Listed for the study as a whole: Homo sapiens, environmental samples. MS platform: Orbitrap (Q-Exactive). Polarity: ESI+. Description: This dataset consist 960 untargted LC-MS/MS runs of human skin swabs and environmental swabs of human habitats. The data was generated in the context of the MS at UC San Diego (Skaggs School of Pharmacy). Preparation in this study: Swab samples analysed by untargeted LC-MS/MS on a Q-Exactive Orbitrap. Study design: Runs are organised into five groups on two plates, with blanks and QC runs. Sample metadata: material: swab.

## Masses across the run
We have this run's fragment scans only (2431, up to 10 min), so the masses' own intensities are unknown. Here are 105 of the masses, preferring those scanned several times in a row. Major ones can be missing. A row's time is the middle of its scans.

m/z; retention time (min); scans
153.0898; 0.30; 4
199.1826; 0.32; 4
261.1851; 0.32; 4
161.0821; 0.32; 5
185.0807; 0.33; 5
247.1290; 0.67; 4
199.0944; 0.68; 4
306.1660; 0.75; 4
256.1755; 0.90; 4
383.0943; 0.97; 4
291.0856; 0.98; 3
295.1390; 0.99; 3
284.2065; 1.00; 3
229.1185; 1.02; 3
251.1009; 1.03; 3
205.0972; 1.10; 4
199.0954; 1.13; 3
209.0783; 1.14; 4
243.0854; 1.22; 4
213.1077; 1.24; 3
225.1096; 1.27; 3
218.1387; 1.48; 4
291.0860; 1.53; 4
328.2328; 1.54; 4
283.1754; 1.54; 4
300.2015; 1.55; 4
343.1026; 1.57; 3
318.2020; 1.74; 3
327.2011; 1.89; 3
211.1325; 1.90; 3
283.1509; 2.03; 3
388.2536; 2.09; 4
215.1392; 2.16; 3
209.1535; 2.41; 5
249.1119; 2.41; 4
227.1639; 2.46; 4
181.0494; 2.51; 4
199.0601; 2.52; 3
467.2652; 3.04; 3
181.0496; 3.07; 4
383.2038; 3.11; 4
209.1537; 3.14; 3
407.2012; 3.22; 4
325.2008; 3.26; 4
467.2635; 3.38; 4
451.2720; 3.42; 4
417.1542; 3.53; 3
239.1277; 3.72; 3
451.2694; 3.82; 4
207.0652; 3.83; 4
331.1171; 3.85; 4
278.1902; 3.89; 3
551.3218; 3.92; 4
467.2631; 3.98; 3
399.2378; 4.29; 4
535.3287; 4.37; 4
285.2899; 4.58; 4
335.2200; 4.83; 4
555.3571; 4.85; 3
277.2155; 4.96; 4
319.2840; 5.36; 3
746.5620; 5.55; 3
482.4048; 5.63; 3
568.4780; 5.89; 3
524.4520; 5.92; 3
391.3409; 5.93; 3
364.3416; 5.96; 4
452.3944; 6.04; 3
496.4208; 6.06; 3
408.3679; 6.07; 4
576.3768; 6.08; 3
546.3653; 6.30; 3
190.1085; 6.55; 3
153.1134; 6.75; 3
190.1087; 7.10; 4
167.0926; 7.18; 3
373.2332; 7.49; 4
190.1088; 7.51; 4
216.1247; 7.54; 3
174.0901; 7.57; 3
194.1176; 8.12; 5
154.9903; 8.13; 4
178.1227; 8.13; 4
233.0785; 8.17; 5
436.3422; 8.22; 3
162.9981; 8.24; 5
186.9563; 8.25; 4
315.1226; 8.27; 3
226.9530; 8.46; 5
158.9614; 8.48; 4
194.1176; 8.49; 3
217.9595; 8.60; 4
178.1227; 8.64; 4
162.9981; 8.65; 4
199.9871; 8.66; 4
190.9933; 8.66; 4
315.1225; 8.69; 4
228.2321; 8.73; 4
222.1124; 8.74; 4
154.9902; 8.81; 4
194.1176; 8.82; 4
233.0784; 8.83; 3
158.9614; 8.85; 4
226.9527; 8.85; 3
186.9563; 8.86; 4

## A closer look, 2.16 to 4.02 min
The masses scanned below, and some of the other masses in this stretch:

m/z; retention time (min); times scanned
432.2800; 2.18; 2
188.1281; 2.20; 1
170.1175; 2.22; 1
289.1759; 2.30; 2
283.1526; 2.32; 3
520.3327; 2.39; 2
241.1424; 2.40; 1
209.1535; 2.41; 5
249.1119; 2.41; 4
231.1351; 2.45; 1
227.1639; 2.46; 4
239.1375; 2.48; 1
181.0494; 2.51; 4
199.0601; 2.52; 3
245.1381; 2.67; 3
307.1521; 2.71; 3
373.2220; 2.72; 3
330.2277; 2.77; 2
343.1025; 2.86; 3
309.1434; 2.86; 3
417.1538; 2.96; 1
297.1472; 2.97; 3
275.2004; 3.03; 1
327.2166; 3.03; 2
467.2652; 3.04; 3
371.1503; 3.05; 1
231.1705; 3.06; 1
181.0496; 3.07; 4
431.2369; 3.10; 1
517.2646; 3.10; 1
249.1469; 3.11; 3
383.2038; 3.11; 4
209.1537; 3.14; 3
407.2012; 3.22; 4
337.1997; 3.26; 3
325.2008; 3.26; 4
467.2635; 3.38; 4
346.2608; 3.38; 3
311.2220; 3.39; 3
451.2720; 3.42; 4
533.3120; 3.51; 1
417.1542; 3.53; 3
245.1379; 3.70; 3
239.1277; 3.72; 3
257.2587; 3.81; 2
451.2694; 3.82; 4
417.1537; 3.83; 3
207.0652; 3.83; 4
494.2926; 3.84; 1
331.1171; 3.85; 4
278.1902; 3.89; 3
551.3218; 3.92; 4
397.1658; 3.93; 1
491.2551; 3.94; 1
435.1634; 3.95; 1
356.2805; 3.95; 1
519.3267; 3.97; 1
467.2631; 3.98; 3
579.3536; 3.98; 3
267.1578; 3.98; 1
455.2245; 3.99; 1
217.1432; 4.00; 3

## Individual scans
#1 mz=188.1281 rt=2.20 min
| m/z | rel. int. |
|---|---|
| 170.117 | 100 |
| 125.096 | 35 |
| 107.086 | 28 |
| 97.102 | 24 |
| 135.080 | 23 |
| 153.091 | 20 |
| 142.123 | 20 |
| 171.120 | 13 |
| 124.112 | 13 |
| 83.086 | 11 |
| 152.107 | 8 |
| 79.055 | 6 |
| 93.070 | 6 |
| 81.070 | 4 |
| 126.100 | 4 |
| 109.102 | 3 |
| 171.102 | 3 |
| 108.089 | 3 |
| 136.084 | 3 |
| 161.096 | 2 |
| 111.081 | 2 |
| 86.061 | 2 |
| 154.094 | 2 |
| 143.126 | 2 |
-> Precursor loses H2O to 170.117, H2O + NH3 to 153.091, CH2O2 to 142.123, CH2O2 + H2O to 124.112. Tentatively 9-amino-9-oxononanoic acid, NC(=O)CCCCCCCC(=O)O (C9H17NO3, [M+H]+).
Ranked candidates for C9H17NO3 [M+H]+:
- 0.52 9-amino-9-oxononanoic acid, NC(=O)CCCCCCCC(=O)O
- 0.07 8-amino-7-oxononanoic acid, CC(N)C(=O)CCCCCC(=O)O
- 0.05 8-amino-2-methyl-8-oxooctanoic acid, CC(CCCCCC(N)=O)C(=O)O
- 0.36 none of these

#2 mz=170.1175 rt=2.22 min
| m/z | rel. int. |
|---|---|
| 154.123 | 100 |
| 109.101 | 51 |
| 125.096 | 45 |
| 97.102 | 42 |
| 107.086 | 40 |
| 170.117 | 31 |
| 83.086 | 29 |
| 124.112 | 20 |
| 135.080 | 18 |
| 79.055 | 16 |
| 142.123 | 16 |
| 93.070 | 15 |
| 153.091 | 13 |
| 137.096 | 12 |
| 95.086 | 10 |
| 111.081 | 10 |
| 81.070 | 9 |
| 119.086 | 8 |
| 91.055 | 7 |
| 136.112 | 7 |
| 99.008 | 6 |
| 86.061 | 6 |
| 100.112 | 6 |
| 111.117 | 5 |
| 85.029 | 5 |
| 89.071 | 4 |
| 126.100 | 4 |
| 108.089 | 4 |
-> Comes out with scan 1, and together they fit one molecule, C9H17NO3, as [M+H]+ there and [M+H-H2O]+ here. That would make the ion C9H16NO2+.

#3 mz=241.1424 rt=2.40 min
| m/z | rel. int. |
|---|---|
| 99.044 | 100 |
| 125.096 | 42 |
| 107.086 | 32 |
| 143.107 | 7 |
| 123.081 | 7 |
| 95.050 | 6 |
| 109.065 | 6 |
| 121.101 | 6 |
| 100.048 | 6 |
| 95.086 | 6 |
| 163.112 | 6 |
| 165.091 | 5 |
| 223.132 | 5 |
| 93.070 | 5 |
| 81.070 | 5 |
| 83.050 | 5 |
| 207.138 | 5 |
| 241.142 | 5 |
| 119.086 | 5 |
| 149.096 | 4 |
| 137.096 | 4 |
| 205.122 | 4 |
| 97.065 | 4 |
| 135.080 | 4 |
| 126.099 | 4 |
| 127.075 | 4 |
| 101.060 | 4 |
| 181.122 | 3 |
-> Likely formula C13H20O4 ([M+H]+, ion C13H21O4+).
Ranked candidates for C13H20O4 [M+H]+:
- 0.13 6,6-dimethylundecane-2,5,7,10-tetrone, CC(=O)CCC(=O)C(C)(C)C(=O)CCC(C)=O (in silico)
- 0.08 tridecane-2,5,9,12-tetrone, CC(=O)CCC(=O)CCCC(=O)CCC(C)=O
- 0.03 CC12CCC3(OO1)C(C)(C)CCC(=O)C3(C)O2
- 0.76 none of these

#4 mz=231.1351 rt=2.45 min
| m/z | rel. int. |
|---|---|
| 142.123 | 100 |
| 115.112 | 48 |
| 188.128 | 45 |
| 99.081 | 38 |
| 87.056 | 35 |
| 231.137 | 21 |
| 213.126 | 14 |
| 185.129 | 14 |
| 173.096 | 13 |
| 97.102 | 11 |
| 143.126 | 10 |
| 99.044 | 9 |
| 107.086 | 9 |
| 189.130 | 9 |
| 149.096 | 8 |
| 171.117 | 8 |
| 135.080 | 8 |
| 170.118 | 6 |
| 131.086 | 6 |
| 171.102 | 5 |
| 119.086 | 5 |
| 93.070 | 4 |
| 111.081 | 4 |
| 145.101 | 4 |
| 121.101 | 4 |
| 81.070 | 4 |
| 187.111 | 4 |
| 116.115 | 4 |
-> Precursor loses H2O to 213.126, CH2O2 to 185.129. Ion formula C13H20NaO2+; adduct and structure open. Another ion of the same compound would help confirm this. Some main peaks are unassigned, so the spectrum may be mixed.

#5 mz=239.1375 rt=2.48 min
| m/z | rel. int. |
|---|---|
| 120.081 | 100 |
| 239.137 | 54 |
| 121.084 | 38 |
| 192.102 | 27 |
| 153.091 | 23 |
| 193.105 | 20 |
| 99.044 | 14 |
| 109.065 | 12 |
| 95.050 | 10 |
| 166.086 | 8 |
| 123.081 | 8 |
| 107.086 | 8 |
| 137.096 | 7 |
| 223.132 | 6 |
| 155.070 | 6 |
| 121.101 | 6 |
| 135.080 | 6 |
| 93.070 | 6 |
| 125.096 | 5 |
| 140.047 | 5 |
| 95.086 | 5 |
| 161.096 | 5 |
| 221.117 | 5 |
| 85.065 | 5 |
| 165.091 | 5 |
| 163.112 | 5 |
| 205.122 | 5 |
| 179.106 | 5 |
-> Small ions: 120.081 C8H10N+, 109.065 C7H9O+, 107.086 C8H11+, 99.044 C5H7O2+, 95.050 C6H7O+.

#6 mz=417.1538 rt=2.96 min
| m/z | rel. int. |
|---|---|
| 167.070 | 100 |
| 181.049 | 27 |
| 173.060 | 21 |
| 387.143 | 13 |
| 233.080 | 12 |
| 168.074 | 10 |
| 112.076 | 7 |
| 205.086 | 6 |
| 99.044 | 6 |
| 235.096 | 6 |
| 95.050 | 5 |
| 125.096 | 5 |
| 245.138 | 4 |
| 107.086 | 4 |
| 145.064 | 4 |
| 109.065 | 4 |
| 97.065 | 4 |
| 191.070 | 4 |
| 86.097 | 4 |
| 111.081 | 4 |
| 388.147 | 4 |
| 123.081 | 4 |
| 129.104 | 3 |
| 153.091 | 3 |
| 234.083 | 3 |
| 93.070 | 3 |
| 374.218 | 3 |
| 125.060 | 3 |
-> Precursor loses CH2O to 387.143. Tentatively Ciwujiatone, COc1cc(C(=O)C2COC(c3cc(OC)c(O)c(OC)c3)C2CO)cc(OC)c1O (C22H26O9, [M+H-H2O]+). Likely class: Furanoid lignans.
Ranked candidates for C22H26O9 [M+H-H2O]+:
- 0.54 Ciwujiatone, COc1cc(C(=O)C2COC(c3cc(OC)c(O)c(OC)c3)C2CO)cc(OC)c1O
- 0.03 COc1cc(C2OCC3C2COC3(O)c2cc(OC)c(O)c(OC)c2)cc(OC)c1O (in silico)
- 0.43 none of these

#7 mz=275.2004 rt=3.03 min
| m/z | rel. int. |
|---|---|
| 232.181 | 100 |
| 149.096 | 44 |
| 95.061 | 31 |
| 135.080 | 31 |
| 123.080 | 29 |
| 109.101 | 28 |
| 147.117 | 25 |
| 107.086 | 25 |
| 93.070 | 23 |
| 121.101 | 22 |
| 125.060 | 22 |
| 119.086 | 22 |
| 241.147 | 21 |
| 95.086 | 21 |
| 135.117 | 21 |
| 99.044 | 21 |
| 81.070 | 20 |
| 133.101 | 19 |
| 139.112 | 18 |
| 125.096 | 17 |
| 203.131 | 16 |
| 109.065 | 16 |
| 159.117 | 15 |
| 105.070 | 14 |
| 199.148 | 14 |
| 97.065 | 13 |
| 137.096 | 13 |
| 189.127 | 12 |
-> Ion formula C18H27O2+; adduct and structure open.
Ranked candidates for C18H26O2 [M+H]+:
- 0.05 CC(=O)C=CC=C(C)C=CC1=C(C)C(O)CCC1(C)C
- 0.04 CC(=O)C=CC=C(C)C=CC12OC1(C)CCCC2(C)C
- 0.03 CC(=O)CCC=C(C)C=CC1C(C)=CC(=O)CC1(C)C
- 0.88 none of these

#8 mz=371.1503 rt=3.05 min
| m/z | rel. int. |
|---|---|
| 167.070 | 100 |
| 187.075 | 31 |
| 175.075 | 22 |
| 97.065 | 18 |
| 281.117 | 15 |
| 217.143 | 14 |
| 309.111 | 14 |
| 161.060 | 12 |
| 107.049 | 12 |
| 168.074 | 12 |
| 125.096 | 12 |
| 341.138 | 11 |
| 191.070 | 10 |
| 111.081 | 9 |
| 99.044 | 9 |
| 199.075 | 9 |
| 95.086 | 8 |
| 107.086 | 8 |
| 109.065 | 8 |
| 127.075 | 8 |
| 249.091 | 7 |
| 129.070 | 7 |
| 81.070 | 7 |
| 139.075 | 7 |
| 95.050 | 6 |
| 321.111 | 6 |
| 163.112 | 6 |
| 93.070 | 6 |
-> Ion formula probably C21H23O6+. A better scan would help confirm this.
Ranked candidates for C21H24O7 [M+H-H2O]+:
- 0.14 Simulanol, COc1cc(C2Oc3c(OC)cc(C=CCO)cc3C2CO)cc(OC)c1O
- 0.86 none of these

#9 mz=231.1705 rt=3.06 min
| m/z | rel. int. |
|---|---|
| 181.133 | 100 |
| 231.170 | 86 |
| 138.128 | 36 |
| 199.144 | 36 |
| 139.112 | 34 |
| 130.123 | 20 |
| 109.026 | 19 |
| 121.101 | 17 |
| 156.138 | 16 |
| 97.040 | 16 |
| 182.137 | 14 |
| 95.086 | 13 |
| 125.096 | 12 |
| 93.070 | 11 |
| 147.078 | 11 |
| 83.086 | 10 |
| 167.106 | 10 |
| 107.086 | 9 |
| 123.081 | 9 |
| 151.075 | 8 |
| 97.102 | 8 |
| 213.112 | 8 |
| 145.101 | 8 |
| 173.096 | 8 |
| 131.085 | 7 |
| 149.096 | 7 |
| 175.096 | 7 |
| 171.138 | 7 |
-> Precursor loses CH4O to 199.144, C2H5NO2 to 156.138. Ion formula probably C11H23N2O3+. A better scan would help confirm this.

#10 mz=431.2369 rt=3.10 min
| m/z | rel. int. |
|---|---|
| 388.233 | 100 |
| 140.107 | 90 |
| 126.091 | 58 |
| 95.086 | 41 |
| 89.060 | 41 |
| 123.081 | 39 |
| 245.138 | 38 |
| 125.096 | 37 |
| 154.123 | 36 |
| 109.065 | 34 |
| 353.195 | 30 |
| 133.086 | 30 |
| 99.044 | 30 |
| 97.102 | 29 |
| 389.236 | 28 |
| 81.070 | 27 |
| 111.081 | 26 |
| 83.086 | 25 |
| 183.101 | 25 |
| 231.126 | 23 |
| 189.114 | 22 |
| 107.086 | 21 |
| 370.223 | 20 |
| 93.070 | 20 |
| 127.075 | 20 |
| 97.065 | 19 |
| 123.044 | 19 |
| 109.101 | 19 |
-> Precursor loses HNCO to 388.233. Small ions: 109.065 C7H9O+, 99.044 C5H7O2+, 97.102 C7H13+, 95.086 C7H11+, 89.060 C4H9O2+. Ranked ion formulas (unconfirmed): C20H35N2O8+, score 0.24.

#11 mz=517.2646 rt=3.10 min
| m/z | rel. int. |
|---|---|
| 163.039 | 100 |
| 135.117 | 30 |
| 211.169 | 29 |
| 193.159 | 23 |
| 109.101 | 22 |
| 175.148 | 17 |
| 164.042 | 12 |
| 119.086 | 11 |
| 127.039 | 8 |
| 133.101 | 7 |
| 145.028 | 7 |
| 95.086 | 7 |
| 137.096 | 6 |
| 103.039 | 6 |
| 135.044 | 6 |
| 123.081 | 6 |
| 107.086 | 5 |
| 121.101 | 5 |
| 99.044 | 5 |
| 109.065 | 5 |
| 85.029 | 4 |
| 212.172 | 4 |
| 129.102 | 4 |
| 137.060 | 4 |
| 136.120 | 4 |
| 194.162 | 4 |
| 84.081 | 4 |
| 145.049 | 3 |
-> Precursor loses C12H20O10 to 193.159. [M+H]+ of C25H40O11; a weak lead is CC1=CC(=O)CC(C)(C)C1CCC(C)OC1OC(CO)C(O)C(OC(=O)CC(C)(O)CC(=O)O)C1O or something close to it.

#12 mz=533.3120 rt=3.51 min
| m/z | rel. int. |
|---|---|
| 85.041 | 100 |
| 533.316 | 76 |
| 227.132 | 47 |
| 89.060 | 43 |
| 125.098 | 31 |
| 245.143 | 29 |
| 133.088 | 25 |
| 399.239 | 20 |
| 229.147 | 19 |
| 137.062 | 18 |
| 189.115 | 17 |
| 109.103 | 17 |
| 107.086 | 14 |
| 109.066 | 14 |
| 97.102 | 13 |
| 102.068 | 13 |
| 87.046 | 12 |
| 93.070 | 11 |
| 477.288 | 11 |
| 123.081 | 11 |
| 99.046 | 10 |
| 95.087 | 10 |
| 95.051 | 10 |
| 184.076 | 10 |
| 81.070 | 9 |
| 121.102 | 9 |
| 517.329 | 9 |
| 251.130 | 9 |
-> Small ions: 107.086 C8H11+, 97.102 C7H13+, 93.070 C7H9+, 89.060 C4H9O2+, 81.070 C6H9+.

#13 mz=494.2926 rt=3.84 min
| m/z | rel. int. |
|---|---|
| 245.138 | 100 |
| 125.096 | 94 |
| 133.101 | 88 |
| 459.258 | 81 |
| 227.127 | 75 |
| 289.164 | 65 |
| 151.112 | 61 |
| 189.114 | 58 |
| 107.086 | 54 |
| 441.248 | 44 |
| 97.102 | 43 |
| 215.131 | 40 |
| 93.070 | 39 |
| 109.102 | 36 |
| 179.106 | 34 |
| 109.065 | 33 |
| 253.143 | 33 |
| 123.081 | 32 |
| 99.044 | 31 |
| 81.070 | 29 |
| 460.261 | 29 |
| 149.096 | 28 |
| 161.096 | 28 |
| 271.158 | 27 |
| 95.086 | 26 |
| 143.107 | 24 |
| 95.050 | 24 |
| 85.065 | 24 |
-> Precursor loses H2O + NH3 to 459.258. Ion formula probably C23H44NO10+. A better scan would help confirm this.

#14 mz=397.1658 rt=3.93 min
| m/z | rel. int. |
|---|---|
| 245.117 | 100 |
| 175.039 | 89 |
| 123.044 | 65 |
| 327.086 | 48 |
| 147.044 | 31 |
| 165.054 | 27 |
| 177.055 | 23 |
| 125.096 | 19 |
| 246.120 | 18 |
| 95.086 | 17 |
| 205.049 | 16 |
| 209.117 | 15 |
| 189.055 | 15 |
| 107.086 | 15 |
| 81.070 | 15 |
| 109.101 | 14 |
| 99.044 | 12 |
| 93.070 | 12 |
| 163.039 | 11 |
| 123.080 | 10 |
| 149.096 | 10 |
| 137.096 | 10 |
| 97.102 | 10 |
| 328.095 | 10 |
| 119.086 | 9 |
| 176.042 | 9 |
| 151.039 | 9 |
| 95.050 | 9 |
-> Small ions: 109.101 C8H13+, 107.086 C8H11+, 99.044 C5H7O2+, 95.086 C7H11+, 81.070 C6H9+. Ranked ion formulas (unconfirmed): C23H25O6+, score 0.33.

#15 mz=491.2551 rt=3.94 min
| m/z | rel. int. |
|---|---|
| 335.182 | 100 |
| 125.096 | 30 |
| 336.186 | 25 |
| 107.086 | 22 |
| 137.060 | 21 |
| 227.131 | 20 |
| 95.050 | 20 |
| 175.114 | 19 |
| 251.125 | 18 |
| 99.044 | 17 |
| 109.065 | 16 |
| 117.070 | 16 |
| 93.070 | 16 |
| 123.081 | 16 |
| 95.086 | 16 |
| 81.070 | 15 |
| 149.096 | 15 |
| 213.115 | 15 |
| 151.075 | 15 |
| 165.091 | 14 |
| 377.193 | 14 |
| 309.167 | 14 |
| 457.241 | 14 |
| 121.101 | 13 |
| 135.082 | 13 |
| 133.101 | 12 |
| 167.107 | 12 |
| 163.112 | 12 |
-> Small ions: 117.070 C9H9+, 109.065 C7H9O+, 107.086 C8H11+, 99.044 C5H7O2+, 95.050 C6H7O+.

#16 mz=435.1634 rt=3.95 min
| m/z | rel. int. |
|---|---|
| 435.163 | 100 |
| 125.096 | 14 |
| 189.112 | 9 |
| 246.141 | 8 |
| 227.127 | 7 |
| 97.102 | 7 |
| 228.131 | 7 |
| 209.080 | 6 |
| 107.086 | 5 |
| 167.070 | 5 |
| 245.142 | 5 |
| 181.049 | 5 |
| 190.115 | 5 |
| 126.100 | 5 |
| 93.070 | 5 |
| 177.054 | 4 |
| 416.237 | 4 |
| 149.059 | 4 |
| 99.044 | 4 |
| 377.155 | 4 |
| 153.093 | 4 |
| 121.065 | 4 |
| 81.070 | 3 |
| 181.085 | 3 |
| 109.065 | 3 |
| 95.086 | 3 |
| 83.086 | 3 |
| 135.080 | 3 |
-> Ion formula probably C22H27O9+. Another ion of the same compound would help confirm this.

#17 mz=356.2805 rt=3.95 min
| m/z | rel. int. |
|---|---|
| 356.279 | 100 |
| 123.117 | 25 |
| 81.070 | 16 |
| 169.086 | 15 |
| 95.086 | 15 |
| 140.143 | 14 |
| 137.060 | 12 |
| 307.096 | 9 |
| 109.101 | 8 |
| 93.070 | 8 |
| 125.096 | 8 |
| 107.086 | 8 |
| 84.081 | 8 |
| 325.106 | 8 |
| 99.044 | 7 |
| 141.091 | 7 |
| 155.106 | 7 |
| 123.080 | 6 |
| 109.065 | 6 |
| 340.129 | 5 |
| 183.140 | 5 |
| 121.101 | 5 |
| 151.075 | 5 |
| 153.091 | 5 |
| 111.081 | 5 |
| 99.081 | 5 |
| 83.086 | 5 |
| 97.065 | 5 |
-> Ion formula probably C20H38NO4+. A better scan would help confirm this.

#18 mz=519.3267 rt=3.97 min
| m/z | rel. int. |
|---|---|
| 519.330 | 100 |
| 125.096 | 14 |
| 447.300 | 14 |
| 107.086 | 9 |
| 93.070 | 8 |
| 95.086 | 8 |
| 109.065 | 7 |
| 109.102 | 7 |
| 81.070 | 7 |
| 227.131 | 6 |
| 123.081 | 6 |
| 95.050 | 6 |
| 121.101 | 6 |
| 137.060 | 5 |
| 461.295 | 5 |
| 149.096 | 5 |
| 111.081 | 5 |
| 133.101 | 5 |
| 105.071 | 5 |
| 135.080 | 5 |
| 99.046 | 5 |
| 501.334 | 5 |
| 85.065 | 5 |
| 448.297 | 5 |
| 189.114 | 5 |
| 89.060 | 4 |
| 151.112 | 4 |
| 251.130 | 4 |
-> Ion formula probably C25H47N2O9+. Another ion of the same compound would help confirm this.

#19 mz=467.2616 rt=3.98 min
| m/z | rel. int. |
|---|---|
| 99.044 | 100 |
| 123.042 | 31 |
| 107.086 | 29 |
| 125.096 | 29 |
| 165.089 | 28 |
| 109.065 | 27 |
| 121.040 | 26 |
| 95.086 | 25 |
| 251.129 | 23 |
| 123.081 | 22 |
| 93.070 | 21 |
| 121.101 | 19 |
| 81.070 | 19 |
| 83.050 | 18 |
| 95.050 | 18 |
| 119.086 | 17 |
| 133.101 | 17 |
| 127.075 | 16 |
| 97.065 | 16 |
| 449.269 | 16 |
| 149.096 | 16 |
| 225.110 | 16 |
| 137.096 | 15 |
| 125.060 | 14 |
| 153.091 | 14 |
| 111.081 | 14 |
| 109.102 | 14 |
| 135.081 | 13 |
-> Small ions: 109.065 C7H9O+, 107.086 C8H11+, 99.044 C5H7O2+, 95.086 C7H11+, 93.070 C7H9+. Ranked ion formulas (unconfirmed): C23H40NaO8+, score 0.09.

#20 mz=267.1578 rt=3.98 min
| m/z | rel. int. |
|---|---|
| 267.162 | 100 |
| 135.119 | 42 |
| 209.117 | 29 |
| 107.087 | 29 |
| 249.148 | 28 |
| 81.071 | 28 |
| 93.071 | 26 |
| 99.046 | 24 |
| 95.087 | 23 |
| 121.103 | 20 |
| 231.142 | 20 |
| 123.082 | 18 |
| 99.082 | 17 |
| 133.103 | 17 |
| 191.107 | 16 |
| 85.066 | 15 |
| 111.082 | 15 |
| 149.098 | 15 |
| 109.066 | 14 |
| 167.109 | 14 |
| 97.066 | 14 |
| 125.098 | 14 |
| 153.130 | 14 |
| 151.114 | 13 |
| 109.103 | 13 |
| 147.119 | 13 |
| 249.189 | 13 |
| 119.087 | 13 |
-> Precursor loses H2O to 249.148.

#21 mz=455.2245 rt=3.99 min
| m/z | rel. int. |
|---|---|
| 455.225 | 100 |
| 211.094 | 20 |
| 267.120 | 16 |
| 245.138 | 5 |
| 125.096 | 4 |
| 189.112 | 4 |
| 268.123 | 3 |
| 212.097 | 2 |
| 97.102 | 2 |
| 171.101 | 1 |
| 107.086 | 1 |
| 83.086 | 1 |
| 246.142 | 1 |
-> Ion formula probably C21H36NaO9+.

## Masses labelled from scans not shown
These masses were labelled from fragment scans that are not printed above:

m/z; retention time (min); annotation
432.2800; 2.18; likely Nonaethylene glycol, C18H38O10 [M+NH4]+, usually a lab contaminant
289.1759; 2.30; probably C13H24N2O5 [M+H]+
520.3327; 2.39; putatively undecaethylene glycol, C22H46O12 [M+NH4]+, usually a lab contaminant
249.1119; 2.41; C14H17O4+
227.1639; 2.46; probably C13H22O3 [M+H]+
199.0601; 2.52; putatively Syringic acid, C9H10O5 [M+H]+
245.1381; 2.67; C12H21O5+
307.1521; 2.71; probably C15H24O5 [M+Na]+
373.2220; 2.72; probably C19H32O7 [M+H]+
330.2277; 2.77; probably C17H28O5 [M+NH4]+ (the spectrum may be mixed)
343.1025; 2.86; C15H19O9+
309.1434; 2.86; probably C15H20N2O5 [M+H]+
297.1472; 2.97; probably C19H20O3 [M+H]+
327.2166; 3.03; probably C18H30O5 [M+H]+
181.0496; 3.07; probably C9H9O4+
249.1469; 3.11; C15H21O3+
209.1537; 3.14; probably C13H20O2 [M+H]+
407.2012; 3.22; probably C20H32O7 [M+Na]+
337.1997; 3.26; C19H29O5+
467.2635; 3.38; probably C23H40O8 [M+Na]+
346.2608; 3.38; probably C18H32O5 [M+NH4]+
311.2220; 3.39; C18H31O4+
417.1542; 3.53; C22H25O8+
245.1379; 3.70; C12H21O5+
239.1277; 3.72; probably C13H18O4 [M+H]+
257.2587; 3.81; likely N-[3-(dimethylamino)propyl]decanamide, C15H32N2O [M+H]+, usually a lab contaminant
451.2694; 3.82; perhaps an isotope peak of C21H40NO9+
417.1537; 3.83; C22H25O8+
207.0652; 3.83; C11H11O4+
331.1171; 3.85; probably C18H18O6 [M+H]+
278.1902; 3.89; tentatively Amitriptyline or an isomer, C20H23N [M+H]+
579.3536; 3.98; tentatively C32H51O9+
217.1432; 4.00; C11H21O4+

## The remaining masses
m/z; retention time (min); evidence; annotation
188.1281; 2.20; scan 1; tentatively 9-amino-9-oxononanoic acid, C9H17NO3 [M+H]+
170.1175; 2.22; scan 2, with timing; probably [M+H-H2O]+ of the molecule that gives 188.1281 (tentatively 9-amino-9-oxononanoic acid)
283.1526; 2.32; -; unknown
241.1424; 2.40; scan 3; probably C13H20O4 [M+H]+
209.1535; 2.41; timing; probably [M+H-H2O]+ of the molecule that gives 227.1639 (C13H22O3)
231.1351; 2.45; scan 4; probably C13H20NaO2+ (the spectrum may be mixed)
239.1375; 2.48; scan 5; unknown
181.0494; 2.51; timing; probably [M+H-H2O]+ of the molecule that gives 199.0601 (putatively Syringic acid)
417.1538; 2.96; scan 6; tentatively Ciwujiatone, C22H26O9 [M+H-H2O]+
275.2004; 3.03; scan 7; C18H27O2+
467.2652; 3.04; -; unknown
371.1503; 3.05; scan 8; tentatively C21H23O6+
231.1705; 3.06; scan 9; tentatively C11H23N2O3+
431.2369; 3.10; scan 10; unknown
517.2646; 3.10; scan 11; tentatively CC1=CC(=O)CC(C)(C)C1CCC(C)OC1OC(CO)C(O)C(OC(=O)CC(C)(O)CC(=O)O)C1O or an isomer, C25H40O11 [M+H]+
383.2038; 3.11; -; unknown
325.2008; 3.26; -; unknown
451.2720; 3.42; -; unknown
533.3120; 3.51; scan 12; unknown
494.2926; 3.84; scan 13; tentatively C23H44NO10+
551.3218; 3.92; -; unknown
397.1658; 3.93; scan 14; unknown
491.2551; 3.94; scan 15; unknown
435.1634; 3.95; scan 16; tentatively C22H27O9+
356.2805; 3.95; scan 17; tentatively C20H38NO4+
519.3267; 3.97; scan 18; tentatively C25H47N2O9+
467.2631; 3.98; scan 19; unknown
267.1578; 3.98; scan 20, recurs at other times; unknown (perhaps background, or a peak's tail)
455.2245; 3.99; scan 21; tentatively C21H36NaO9+

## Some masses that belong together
- At 2.20 min, 2 masses probably come from one molecule, tentatively 9-amino-9-oxononanoic acid (C9H17NO3): 188.1281 [M+H]+ and 170.1175 [M+H-H2O]+.
- At 2.46 min, 2 masses probably come from one molecule, C13H22O3: 227.1639 [M+H]+ and 209.1535 [M+H-H2O]+.
- At 2.52 min, 2 masses probably come from one molecule, putatively Syringic acid (C9H10O5): 199.0601 [M+H]+ and 181.0494 [M+H-H2O]+.